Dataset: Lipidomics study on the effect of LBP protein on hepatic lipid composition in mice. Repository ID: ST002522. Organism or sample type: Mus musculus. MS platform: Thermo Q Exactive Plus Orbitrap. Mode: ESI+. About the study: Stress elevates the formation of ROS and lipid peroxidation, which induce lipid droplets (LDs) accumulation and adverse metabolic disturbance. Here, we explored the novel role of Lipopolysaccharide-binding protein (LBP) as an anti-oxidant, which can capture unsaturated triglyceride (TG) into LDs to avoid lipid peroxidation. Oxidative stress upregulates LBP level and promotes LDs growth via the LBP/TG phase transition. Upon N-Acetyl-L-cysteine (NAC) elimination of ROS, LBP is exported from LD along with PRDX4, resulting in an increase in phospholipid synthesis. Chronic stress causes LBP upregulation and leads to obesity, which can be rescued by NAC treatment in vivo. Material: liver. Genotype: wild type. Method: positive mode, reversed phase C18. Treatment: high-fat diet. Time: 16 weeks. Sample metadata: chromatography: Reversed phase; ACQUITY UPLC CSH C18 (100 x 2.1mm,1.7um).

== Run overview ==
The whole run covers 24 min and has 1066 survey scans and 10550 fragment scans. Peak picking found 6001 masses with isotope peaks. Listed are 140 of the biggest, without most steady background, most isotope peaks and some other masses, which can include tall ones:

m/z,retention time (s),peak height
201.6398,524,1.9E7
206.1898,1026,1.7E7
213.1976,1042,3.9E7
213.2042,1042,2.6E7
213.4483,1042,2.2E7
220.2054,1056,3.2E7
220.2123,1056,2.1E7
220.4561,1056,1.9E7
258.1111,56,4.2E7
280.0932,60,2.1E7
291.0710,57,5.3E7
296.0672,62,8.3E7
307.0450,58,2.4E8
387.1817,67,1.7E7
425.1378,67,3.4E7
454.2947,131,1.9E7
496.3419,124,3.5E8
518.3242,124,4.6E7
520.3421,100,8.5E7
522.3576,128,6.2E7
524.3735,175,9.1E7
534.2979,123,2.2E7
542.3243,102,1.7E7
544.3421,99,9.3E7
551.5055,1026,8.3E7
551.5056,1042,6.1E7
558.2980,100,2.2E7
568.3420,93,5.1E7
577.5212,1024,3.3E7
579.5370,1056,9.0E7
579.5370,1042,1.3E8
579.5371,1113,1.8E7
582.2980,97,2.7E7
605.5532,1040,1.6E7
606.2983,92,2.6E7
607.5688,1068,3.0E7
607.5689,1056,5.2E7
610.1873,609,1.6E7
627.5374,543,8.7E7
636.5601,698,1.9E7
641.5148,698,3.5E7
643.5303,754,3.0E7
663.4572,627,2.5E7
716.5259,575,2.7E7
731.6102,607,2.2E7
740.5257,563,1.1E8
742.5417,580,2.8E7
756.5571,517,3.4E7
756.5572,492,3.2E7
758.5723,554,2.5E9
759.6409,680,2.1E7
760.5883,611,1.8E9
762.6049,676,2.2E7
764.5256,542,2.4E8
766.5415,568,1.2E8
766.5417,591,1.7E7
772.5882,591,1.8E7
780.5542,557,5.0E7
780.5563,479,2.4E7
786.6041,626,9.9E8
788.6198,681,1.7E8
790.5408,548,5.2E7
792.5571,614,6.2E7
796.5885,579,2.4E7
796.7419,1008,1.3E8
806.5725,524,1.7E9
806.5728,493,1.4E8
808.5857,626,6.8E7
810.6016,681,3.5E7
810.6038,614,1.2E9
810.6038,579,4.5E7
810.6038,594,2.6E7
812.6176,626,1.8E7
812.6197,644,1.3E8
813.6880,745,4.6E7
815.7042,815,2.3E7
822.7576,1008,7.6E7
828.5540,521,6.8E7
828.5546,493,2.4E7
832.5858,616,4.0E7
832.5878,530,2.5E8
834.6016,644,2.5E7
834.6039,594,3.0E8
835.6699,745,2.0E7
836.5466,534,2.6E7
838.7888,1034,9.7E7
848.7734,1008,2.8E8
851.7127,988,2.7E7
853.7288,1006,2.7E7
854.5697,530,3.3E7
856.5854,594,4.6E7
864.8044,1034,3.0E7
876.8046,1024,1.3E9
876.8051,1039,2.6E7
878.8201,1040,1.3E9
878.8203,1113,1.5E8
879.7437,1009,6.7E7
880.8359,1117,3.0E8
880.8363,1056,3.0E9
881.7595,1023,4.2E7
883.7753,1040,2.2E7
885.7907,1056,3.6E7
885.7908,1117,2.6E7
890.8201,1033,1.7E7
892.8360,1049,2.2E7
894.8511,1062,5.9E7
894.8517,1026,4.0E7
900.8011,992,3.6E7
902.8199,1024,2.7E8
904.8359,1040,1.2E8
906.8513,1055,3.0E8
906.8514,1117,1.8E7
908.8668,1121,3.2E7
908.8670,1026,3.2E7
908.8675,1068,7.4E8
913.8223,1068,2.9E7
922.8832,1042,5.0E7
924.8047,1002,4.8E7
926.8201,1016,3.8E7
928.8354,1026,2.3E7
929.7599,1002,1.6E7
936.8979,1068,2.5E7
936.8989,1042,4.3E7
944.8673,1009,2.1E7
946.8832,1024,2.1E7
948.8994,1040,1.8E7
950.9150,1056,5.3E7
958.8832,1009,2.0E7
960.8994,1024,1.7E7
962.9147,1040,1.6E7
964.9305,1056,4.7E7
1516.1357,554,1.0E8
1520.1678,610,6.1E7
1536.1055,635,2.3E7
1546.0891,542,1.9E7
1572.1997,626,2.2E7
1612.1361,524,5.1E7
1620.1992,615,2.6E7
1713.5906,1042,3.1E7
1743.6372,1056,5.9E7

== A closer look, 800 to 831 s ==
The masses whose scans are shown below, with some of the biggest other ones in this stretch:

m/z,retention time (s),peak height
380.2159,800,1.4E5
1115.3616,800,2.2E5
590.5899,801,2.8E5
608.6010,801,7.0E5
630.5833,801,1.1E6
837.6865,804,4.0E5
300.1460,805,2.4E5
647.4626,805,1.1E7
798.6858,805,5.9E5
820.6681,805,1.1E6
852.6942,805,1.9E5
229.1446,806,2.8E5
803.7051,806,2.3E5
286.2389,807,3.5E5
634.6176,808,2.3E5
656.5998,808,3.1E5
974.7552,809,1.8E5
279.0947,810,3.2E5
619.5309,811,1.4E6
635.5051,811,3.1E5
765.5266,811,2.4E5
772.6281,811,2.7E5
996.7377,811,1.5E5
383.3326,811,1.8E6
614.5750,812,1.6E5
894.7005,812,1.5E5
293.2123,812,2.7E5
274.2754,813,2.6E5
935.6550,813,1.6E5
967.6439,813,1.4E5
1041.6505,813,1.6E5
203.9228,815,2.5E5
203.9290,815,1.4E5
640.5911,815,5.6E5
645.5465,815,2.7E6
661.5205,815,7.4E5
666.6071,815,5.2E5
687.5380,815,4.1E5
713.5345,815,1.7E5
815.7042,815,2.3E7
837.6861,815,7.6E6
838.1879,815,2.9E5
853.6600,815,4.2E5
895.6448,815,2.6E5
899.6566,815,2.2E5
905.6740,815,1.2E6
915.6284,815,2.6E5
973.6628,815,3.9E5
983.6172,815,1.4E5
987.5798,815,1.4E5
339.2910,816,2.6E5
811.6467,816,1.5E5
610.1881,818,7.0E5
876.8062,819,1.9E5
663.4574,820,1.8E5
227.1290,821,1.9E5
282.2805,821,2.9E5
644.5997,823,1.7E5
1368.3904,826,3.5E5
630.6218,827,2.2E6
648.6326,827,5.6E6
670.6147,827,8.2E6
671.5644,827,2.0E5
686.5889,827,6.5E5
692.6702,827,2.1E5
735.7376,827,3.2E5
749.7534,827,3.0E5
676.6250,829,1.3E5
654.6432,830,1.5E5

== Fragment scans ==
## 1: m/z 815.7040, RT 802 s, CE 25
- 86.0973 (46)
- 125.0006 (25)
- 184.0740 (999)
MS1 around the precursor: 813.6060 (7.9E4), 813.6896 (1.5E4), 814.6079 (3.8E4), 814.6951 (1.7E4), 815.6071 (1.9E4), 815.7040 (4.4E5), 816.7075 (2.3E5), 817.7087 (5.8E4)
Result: Fragment formulas: 184.0740 C5H15NO4P+, 86.0973 C5H12N+. [M+H]+ of SM 42:1;O2, C47H95N2O6P. (p = 0.92)

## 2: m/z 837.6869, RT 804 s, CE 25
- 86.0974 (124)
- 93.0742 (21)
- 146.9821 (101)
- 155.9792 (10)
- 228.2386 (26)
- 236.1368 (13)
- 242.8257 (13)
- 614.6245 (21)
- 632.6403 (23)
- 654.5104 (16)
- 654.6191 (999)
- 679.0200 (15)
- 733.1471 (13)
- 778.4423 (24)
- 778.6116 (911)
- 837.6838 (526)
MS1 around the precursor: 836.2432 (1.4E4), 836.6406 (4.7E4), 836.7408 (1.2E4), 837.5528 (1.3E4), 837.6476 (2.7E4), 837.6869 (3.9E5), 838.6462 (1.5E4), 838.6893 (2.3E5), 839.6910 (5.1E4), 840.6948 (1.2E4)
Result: Assigned ions: 778.6116 C44H86NNaO6P+, 654.6191 C42H81NNaO2+, 86.0974 C5H12N+. Likely the lipid SM 42:1;O2 (C47H95N2O6P, [M+Na]+). (p = 0.84)

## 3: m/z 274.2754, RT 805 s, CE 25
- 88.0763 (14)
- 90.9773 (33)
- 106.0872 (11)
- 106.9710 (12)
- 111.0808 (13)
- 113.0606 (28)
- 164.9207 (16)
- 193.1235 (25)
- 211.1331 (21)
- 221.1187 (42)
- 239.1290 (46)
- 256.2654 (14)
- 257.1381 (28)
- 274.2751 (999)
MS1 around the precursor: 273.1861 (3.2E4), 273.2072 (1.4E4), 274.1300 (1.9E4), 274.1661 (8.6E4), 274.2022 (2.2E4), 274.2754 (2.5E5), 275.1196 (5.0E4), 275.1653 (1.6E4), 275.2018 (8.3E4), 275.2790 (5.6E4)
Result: Fragment formulas: 256.2654 C16H34NO+, 111.0808 C7H11O+. Tentative composition C16H36NO2+.

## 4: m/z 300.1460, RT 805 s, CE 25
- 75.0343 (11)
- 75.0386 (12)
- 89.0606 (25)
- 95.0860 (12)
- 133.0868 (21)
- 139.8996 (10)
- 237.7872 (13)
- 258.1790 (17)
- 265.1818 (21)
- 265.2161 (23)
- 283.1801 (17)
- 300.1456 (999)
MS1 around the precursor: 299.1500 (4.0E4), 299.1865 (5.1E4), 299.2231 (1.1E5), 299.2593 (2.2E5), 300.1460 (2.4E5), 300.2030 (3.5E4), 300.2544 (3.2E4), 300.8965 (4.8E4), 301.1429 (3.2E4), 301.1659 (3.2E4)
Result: Tentative composition C14H22NO6+. This spectrum alone may not be enough to confirm it.

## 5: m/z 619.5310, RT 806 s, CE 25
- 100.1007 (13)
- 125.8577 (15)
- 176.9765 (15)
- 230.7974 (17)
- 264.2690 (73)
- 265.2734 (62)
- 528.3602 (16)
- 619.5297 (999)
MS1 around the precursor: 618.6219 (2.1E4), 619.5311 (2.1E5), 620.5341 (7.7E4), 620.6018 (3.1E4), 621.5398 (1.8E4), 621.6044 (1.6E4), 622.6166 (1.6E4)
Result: The ion is C37H72NaO5+. A better scan would help confirm this.

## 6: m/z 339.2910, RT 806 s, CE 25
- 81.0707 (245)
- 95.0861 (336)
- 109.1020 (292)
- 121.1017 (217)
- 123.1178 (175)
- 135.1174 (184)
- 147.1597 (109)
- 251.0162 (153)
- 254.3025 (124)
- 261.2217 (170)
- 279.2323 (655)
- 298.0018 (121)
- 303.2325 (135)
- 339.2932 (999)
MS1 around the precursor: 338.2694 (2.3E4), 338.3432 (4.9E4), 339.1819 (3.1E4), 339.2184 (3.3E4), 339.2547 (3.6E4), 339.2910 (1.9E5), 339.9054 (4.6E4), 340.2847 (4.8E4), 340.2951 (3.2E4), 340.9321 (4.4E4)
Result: The ion is C21H39O3+. A better scan would help confirm this.

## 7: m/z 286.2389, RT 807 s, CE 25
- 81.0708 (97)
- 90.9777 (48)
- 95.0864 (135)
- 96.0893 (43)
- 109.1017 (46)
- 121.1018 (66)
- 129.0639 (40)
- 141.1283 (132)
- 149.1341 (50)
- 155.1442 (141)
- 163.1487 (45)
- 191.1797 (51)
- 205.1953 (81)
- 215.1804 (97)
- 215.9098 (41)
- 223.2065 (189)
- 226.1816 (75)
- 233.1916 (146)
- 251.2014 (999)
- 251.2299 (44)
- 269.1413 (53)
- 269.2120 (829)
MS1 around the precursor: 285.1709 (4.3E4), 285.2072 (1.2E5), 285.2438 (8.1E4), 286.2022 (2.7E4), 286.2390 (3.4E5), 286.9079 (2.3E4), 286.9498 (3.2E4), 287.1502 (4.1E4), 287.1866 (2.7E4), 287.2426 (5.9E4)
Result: Assigned product ions: 233.1916 C16H25O+, 223.2065 C15H27O+, 155.1442 C10H19O+. Likely formula C16H28O3 ([M+NH4]+, ion C16H32NO3+).

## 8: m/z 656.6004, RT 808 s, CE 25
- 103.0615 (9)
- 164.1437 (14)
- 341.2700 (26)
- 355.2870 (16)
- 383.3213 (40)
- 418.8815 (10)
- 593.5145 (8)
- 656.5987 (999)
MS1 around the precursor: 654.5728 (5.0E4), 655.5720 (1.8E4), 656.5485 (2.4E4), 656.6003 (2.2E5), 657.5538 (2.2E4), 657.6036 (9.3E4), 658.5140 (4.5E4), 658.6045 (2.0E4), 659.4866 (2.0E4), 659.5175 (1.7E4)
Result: Tentative composition C41H79NNaO3+. This ion alone may not settle the call.

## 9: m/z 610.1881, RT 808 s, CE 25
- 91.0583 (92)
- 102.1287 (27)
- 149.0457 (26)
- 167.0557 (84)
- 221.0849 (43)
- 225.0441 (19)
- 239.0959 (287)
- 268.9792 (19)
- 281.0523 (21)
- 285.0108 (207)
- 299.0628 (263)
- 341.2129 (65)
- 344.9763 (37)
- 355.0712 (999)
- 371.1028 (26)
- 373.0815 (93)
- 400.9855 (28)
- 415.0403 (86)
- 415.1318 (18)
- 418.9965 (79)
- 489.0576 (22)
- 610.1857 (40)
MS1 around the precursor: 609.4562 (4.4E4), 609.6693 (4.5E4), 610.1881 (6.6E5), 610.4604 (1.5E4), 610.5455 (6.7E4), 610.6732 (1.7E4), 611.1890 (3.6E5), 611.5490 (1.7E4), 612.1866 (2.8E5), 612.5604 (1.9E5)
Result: Likely siloxane background ion. (p = 0.95)

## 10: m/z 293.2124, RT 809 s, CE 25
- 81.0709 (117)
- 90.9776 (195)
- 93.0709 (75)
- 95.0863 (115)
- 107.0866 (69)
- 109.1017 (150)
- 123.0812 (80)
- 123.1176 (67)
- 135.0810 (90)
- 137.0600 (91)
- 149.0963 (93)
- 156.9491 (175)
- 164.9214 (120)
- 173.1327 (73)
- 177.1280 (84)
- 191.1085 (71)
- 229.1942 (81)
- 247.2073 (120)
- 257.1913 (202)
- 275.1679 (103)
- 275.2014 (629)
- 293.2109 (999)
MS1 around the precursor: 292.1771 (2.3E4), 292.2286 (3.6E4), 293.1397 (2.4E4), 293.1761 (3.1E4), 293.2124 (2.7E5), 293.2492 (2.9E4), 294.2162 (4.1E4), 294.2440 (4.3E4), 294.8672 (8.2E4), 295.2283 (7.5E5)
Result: Losses from the precursor: 2 H2O to 257.1913, CH2O2 to 247.2073. Fragments with one fitting formula: 123.0812 C8H11O+, 109.1017 C8H13+, 95.0863 C7H11+, 93.0709 C7H9+, 81.0709 C6H9+.

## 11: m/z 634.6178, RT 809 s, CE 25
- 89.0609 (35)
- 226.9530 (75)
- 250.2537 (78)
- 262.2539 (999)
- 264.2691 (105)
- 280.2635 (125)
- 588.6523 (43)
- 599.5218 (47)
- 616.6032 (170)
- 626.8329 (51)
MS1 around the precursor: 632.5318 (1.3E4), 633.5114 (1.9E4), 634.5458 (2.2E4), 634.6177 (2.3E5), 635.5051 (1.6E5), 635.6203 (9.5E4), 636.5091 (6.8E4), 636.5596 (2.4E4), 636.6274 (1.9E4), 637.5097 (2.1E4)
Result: Tentative composition C41H80NO3+. A better scan would help confirm this.

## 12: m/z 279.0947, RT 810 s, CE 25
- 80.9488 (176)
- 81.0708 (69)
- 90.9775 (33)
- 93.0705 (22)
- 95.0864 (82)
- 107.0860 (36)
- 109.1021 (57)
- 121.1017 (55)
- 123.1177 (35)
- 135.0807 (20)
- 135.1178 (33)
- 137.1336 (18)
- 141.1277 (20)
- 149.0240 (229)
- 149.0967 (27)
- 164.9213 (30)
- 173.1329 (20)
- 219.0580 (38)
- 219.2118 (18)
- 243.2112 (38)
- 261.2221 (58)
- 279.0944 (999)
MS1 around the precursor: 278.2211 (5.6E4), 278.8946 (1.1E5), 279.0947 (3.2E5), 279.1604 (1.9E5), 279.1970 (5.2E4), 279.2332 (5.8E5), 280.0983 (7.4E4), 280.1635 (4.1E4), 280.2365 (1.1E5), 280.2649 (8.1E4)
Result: Tentative composition C18H16OP+. A better scan would help confirm this. The spectrum may be mixed.

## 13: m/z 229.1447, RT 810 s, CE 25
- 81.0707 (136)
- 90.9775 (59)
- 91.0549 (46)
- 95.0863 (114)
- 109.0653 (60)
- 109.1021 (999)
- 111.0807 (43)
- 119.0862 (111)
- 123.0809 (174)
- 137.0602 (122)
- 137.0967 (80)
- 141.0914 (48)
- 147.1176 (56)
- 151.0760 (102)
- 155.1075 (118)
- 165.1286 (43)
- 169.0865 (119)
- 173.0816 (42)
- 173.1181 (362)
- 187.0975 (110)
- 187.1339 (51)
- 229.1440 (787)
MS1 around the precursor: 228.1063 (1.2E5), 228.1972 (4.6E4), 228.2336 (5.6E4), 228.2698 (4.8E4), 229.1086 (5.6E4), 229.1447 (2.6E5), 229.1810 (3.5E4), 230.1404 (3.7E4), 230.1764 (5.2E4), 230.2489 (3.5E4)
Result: Fragment formulas: 173.1181 C9H17O3+, 169.0865 C9H13O3+, 155.1075 C9H15O2+, 123.0809 C8H11O+, 109.1021 C8H13+, 81.0707 C6H9+. Likely formula C12H20O4 ([M+H]+, ion C12H21O4+). (p = 0.76)

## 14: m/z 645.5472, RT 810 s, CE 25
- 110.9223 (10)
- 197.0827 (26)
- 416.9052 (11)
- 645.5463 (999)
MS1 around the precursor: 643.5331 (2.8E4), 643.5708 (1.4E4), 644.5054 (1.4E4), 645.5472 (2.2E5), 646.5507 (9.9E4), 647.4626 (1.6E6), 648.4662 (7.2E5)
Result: Likely formula C39H74O5 ([M+Na]+, ion C39H74NaO5+). (p = 0.73) Class: Glycerolipids. A better scan would help confirm this.

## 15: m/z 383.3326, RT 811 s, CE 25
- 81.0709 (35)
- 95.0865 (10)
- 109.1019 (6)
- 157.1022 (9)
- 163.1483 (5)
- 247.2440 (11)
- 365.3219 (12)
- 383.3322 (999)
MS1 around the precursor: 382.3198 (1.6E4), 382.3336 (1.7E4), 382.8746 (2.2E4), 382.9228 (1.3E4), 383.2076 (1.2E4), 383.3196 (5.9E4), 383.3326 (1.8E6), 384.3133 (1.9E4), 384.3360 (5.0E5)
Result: Peaks explained: 365.3219 C27H41+, 81.0709 C6H9+. Tentatively 3,5-cholestadien-7-one, CC(C)CCCC(C)C1CCC2C3C(=O)C=C4C=CCCC4(C)C3CCC12C (C27H42O, [M+H]+). (p = 0.51). Class: Steroids and steroid derivatives.
Candidates, with the chance of each:
0.51 3,5-cholestadien-7-one, CC(C)CCCC(C)C1CCC2C3C(=O)C=C4C=CCCC4(C)C3CCC12C as [M+H]+
0.13 CC(C)CCCC(C)C1CCC2C3=CC=C4CC(=O)CCC4(C)C3CCC21C as [M+H]+
0.04 7-Oxocholesterol, CC(C)CCCC(C)C1CCC2C3C(=O)C=C4CC(O)CCC4(C)C3CCC12C as [M+H-H2O]+
0.04 CC(C)CCCC(C)C1CCC2C3C(C=O)=C4C=CCCC4(C)C3CCC12C as [M+H]+
0.28 none of these

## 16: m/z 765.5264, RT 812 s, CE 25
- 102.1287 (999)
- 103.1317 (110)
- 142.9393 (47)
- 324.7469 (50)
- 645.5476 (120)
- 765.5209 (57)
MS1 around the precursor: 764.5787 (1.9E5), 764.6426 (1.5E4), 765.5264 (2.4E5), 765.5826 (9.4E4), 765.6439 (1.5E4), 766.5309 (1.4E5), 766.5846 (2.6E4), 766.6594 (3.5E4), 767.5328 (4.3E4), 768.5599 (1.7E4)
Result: Tentative composition C43H75NO8P+. What was isolated is the M+1 isotope of that ion. (p = 0.72)

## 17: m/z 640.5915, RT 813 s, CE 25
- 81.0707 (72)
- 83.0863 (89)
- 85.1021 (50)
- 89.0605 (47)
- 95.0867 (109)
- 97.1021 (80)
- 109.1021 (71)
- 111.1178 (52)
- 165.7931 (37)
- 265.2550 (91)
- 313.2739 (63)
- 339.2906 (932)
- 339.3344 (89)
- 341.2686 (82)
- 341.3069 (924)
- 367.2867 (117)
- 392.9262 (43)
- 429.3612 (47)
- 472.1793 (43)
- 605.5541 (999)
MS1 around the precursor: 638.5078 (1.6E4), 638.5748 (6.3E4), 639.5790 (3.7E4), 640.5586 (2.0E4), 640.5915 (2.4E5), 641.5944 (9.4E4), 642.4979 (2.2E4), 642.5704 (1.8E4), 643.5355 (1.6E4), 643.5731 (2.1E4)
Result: Elutes with scan 14, and the two masses fit one molecule, C39H74O5, as [M+Na]+ there and [M+NH4]+ here. Peaks explained: 605.5541 C39H73O4+, 341.3069 C21H41O3+, 95.0867 C7H11+. The fragments point to diacylglycerol: DG 18:0_18:1, C39H74O5, [M+NH4]+.

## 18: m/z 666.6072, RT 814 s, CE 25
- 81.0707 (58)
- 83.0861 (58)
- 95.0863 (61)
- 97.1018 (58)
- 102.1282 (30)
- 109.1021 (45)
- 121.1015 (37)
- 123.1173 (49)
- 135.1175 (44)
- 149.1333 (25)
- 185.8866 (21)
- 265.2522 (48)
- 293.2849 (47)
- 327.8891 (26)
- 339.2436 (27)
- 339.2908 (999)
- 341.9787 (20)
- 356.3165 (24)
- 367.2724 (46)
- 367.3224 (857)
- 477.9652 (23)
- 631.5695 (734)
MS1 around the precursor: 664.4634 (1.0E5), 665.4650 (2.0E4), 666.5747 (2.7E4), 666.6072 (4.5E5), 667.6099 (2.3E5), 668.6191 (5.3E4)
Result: Fragment formulas: 631.5695 C41H75O4+, 367.3224 C23H43O3+, 339.2908 C21H39O3+, 95.0863 C7H11+. Fragments are those of a diacylglycerol. Mass fits DG 18:1_20:1, C41H76O5, as [M+NH4]+.

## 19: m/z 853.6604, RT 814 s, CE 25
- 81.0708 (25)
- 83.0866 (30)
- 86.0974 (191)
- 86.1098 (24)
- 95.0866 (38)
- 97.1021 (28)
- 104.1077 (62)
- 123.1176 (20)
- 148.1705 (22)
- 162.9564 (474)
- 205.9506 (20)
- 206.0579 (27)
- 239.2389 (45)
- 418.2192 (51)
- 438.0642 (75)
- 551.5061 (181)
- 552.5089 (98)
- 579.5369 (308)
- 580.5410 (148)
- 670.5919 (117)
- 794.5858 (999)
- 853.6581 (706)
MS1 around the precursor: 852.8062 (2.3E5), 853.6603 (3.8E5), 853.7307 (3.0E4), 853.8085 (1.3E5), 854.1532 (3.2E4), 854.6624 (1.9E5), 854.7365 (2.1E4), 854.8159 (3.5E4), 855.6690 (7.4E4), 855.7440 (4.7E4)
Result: This mass peaks at the same time as that of scan 1, and together they fit one molecule, C47H95N2O6P, as [M+H]+ there and [M+K]+ here. Likely the lipid SM 42:1;O2 (C47H95N2O6P, [M+K]+). This ion alone may not settle the call. (p = 0.83)

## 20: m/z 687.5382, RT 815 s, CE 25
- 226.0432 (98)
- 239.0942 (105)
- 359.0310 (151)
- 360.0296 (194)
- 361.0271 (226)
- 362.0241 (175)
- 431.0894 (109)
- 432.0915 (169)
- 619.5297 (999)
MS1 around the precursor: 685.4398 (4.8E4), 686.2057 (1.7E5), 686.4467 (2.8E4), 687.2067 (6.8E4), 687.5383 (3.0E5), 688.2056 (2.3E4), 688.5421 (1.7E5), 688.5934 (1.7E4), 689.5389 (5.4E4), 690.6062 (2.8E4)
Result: Elutes with scan 18, and the two masses fit one molecule, C41H76O5, as [M+NH4]+ there and [M+K]+ here. That would make the ion C41H76KO5+.

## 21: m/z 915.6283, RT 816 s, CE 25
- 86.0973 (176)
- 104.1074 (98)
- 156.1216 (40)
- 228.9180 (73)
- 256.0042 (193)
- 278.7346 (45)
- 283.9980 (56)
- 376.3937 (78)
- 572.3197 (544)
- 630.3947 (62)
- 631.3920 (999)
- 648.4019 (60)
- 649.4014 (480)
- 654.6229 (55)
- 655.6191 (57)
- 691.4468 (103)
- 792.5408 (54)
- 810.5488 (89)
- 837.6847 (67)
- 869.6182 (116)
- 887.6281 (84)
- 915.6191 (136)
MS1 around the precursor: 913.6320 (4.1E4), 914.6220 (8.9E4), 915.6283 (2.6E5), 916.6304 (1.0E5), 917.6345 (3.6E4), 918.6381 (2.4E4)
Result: Fragments with one fitting formula: 104.1074 C5H14NO+, 86.0973 C5H12N+.

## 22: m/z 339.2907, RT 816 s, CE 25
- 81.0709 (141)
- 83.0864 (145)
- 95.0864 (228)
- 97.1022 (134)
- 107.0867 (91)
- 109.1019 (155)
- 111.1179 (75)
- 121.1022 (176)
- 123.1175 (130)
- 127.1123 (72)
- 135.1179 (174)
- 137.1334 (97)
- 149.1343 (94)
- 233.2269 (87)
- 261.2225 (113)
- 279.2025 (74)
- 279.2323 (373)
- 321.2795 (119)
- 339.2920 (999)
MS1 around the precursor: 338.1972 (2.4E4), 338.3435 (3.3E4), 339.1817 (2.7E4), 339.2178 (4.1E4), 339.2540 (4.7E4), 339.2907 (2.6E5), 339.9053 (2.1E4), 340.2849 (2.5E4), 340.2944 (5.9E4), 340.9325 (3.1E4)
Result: Fragment formulas: 121.1022 C9H13+, 95.0864 C7H11+. The ion is C21H39O3+. May be an in-source fragment. (p = 1.00)

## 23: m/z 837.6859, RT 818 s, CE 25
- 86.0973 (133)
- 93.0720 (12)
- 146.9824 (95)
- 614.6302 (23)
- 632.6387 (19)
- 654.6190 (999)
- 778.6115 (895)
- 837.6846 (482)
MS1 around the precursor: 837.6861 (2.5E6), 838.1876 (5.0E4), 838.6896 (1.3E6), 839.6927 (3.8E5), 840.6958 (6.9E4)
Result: This mass peaks at the same time as that of scan 1, and the two masses fit one molecule, C47H95N2O6P, as [M+H]+ there and [M+Na]+ here. Assigned ions: 654.6190 C42H81NNaO2+, 146.9824 C2H5NaO4P+, 86.0973 C5H12N+. Likely the lipid SM 42:1;O2 (C47H95N2O6P, [M+Na]+). (p = 0.84)

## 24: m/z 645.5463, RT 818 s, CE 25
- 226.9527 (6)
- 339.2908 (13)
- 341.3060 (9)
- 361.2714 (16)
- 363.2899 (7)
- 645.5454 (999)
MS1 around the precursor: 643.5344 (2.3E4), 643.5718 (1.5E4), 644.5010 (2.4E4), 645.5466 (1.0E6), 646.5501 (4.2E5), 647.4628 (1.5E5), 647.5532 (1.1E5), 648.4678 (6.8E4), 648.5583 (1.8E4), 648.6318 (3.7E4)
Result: Comes out with scan 17, and together they fit one molecule, C39H74O5, as [M+NH4]+ there and [M+Na]+ here. So this ion is probably C39H74NaO5+.

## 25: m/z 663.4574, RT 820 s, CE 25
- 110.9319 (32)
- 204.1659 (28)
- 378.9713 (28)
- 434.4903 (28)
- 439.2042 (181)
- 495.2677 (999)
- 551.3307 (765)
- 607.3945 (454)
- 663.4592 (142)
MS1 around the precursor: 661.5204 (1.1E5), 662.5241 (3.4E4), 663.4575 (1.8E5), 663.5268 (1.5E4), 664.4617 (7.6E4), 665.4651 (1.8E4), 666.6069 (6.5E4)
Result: Assigned ions: 607.3945 C38H56O4P+, 551.3307 C34H48O4P+. Tentatively Tris(2,4-di-tert-butylphenyl)phosphate, CC(C)(C)c1ccc(OP(=O)(Oc2ccc(C(C)(C)C)cc2C(C)(C)C)Oc2ccc(C(C)(C)C)cc2C(C)(C)C)c(C(C)(C)C)c1 (C42H63O4P, [M+H]+). (p = 0.54). Class: Organic phosphoric acids and derivatives.
Candidates for C42H63O4P [M+H]+, with the chance of each:
0.54 Tris(2,4-di-tert-butylphenyl)phosphate, CC(C)(C)c1ccc(OP(=O)(Oc2ccc(C(C)(C)C)cc2C(C)(C)C)Oc2ccc(C(C)(C)C)cc2C(C)(C)C)c(C(C)(C)C)c1
0.04 tris(3,5-ditert-butylphenyl) phosphate, CC(C)(C)c1cc(OP(=O)(Oc2cc(C(C)(C)C)cc(C(C)(C)C)c2)Oc2cc(C(C)(C)C)cc(C(C)(C)C)c2)cc(C(C)(C)C)c1
0.42 none of these

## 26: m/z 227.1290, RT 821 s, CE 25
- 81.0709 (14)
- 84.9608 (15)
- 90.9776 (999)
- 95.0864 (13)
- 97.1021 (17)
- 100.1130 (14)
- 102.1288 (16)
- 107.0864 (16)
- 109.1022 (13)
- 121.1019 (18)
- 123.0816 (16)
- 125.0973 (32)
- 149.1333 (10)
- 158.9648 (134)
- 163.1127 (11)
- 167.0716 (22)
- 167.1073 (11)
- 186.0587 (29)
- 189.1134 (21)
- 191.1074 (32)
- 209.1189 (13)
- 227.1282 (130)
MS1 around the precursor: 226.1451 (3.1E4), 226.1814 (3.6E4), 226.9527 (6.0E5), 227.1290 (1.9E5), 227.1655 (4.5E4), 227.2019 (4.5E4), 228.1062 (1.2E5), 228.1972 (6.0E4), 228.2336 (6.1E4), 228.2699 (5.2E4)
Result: Tentative composition C12H19O4+. May be an in-source fragment. Much of the strong signal is not assigned to this ion. The spectrum may be mixed.

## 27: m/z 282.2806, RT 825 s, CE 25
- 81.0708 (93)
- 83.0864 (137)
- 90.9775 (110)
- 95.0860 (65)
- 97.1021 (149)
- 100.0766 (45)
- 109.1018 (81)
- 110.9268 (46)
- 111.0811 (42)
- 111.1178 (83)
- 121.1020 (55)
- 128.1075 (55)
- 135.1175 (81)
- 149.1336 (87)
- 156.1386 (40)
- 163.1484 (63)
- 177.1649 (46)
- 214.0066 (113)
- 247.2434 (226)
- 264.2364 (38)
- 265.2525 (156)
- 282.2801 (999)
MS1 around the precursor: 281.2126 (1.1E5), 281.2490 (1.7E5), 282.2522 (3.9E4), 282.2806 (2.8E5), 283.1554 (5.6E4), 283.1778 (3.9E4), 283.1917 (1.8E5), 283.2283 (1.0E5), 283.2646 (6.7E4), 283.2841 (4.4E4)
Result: Assigned ions: 247.2434 C18H31+, 97.1021 C7H13+, 83.0864 C6H11+. The ion is C18H36NO+. (p = 1.00) Class: Fatty Acyls.

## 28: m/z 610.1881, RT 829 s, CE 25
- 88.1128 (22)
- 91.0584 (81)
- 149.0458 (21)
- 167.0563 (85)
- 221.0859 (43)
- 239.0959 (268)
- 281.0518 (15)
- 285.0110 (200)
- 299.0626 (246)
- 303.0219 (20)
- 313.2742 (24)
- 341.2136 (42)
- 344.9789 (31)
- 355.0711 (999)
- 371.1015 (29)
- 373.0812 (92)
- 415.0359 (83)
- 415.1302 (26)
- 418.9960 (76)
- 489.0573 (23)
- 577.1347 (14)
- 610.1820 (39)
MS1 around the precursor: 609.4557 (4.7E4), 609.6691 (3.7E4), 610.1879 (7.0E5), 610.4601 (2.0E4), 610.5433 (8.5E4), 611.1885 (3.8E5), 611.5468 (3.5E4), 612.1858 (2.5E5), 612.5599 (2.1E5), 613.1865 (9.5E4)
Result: Likely siloxane background ion. (p = 0.95)

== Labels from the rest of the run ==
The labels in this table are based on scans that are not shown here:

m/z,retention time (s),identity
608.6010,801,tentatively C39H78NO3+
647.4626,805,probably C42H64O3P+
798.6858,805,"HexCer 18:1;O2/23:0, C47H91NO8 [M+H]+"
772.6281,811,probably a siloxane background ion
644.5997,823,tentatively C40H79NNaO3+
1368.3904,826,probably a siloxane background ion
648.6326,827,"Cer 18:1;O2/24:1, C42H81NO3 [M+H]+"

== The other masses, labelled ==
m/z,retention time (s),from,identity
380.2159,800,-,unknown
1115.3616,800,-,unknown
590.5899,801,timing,probably [M+H-H2O]+ of the molecule that gives 608.6010 (tentatively C39H77NO3)
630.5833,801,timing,probably [M+Na]+ of the molecule that gives 608.6010 (tentatively C39H77NO3)
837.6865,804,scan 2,"likely SM 42:1;O2, C47H95N2O6P [M+Na]+"
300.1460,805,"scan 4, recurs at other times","tentatively C14H22NO6+ (perhaps background, or a peak's tail)"
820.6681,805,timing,probably [M+Na]+ of the molecule that gives 798.6858 (HexCer 18:1;O2/23:0)
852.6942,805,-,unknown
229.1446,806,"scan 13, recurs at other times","probably C12H20O4 [M+H]+ (perhaps background, or a peak's tail)"
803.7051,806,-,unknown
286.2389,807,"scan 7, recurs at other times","probably C16H28O3 [M+NH4]+ (perhaps background, or a peak's tail)"
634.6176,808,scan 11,tentatively C41H80NO3+
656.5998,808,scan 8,tentatively C41H79NNaO3+
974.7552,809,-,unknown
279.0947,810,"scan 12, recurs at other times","tentatively C18H16OP+ (the spectrum may be mixed) (perhaps background, or a peak's tail)"
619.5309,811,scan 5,"probably C37H72NaO5+, which with 614.5750 and 635.5051 fits [M+Na]+ of C37H72O5"
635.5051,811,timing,probably [M+K]+ of the molecule that gives 619.5309 (C37H72O5)
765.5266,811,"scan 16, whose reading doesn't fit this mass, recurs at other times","unknown (perhaps background, or a peak's tail)"
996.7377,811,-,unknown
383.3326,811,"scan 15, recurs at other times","tentatively 3,5-cholestadien-7-one, C27H42O [M+H]+ (perhaps background, or a peak's tail)"
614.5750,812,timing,probably [M+NH4]+ of the molecule that gives 619.5309 (C37H72O5)
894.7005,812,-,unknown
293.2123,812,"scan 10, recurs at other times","unknown (perhaps background, or a peak's tail)"
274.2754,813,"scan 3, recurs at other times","tentatively C16H36NO2+ (perhaps background, or a peak's tail)"
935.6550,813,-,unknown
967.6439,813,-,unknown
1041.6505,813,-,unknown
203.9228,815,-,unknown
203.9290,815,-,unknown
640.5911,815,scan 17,"DG 18:0_18:1, C39H74O5 [M+NH4]+"
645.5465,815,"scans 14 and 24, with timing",probably [M+Na]+ of the molecule that gives 640.5911 (DG 18:0_18:1)
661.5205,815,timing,probably [M+K]+ of the molecule that gives 640.5911 (DG 18:0_18:1)
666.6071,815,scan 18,"DG 18:1_20:1, C41H76O5 [M+NH4]+"
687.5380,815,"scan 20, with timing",probably [M+K]+ of the molecule that gives 666.6071 (DG 18:1_20:1)
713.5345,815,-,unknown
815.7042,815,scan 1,"SM 42:1;O2, C47H95N2O6P [M+H]+"
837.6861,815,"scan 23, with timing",probably [M+Na]+ of the molecule that gives 815.7042 (SM 42:1;O2)
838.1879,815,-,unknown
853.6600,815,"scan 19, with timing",probably [M+K]+ of the molecule that gives 815.7042 (SM 42:1;O2)
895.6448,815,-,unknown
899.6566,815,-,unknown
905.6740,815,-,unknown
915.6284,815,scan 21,unknown
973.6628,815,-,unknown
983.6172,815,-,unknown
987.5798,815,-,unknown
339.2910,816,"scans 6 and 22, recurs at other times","probably C21H39O3+ (perhaps background, or a peak's tail)"
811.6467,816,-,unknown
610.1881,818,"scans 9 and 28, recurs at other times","probably a siloxane background ion (perhaps background, or a peak's tail)"
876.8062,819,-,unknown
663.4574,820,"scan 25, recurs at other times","tentatively Tris(2,4-di-tert-butylphenyl)phosphate, C42H63O4P [M+H]+, usually a lab contaminant (perhaps background, or a peak's tail)"
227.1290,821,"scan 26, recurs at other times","tentatively C12H19O4+ (the spectrum may be mixed) (perhaps background, or a peak's tail)"
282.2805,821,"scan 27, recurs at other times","C18H36NO+ (perhaps background, or a peak's tail)"
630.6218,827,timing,probably [M+H-H2O]+ of the molecule that gives 648.6326 (Cer 18:1;O2/24:1)
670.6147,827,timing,probably [M+Na]+ of the molecule that gives 648.6326 (Cer 18:1;O2/24:1)
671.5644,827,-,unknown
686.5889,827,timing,probably [M+K]+ of the molecule that gives 648.6326 (Cer 18:1;O2/24:1)
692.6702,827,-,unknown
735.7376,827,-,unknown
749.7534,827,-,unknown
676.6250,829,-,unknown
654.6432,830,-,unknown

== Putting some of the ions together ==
- At 801 s, 3 masses probably come from one molecule, C39H77NO3: 608.6010 [M+H]+, 630.5833 [M+Na]+ and 590.5899 [M+H-H2O]+.
- At 805 s, 2 masses probably come from one molecule, HexCer 18:1;O2/23:0 (C47H91NO8): 798.6858 [M+H]+ and 820.6681 [M+Na]+.
- At 811 s, 3 masses probably come from one molecule, C37H72O5: 619.5309 [M+Na]+, 614.5750 [M+NH4]+ and 635.5051 [M+K]+.
- At 815 s, 3 masses probably come from one molecule, SM 42:1;O2 (C47H95N2O6P): 815.7042 [M+H]+, 837.6861 [M+Na]+ and 853.6600 [M+K]+.
- At 815 s, 3 masses probably come from one molecule, DG 18:0_18:1 (C39H74O5): 640.5911 [M+NH4]+, 645.5465 [M+Na]+ and 661.5205 [M+K]+.
- At 815 s, 2 masses probably come from one molecule, DG 18:1_20:1 (C41H76O5): 666.6071 [M+NH4]+ and 687.5380 [M+K]+.
- At 827 s, 4 masses probably come from one molecule, Cer 18:1;O2/24:1 (C42H81NO3): 648.6326 [M+H]+, 670.6147 [M+Na]+, 686.5889 [M+K]+ and 630.6218 [M+H-H2O]+.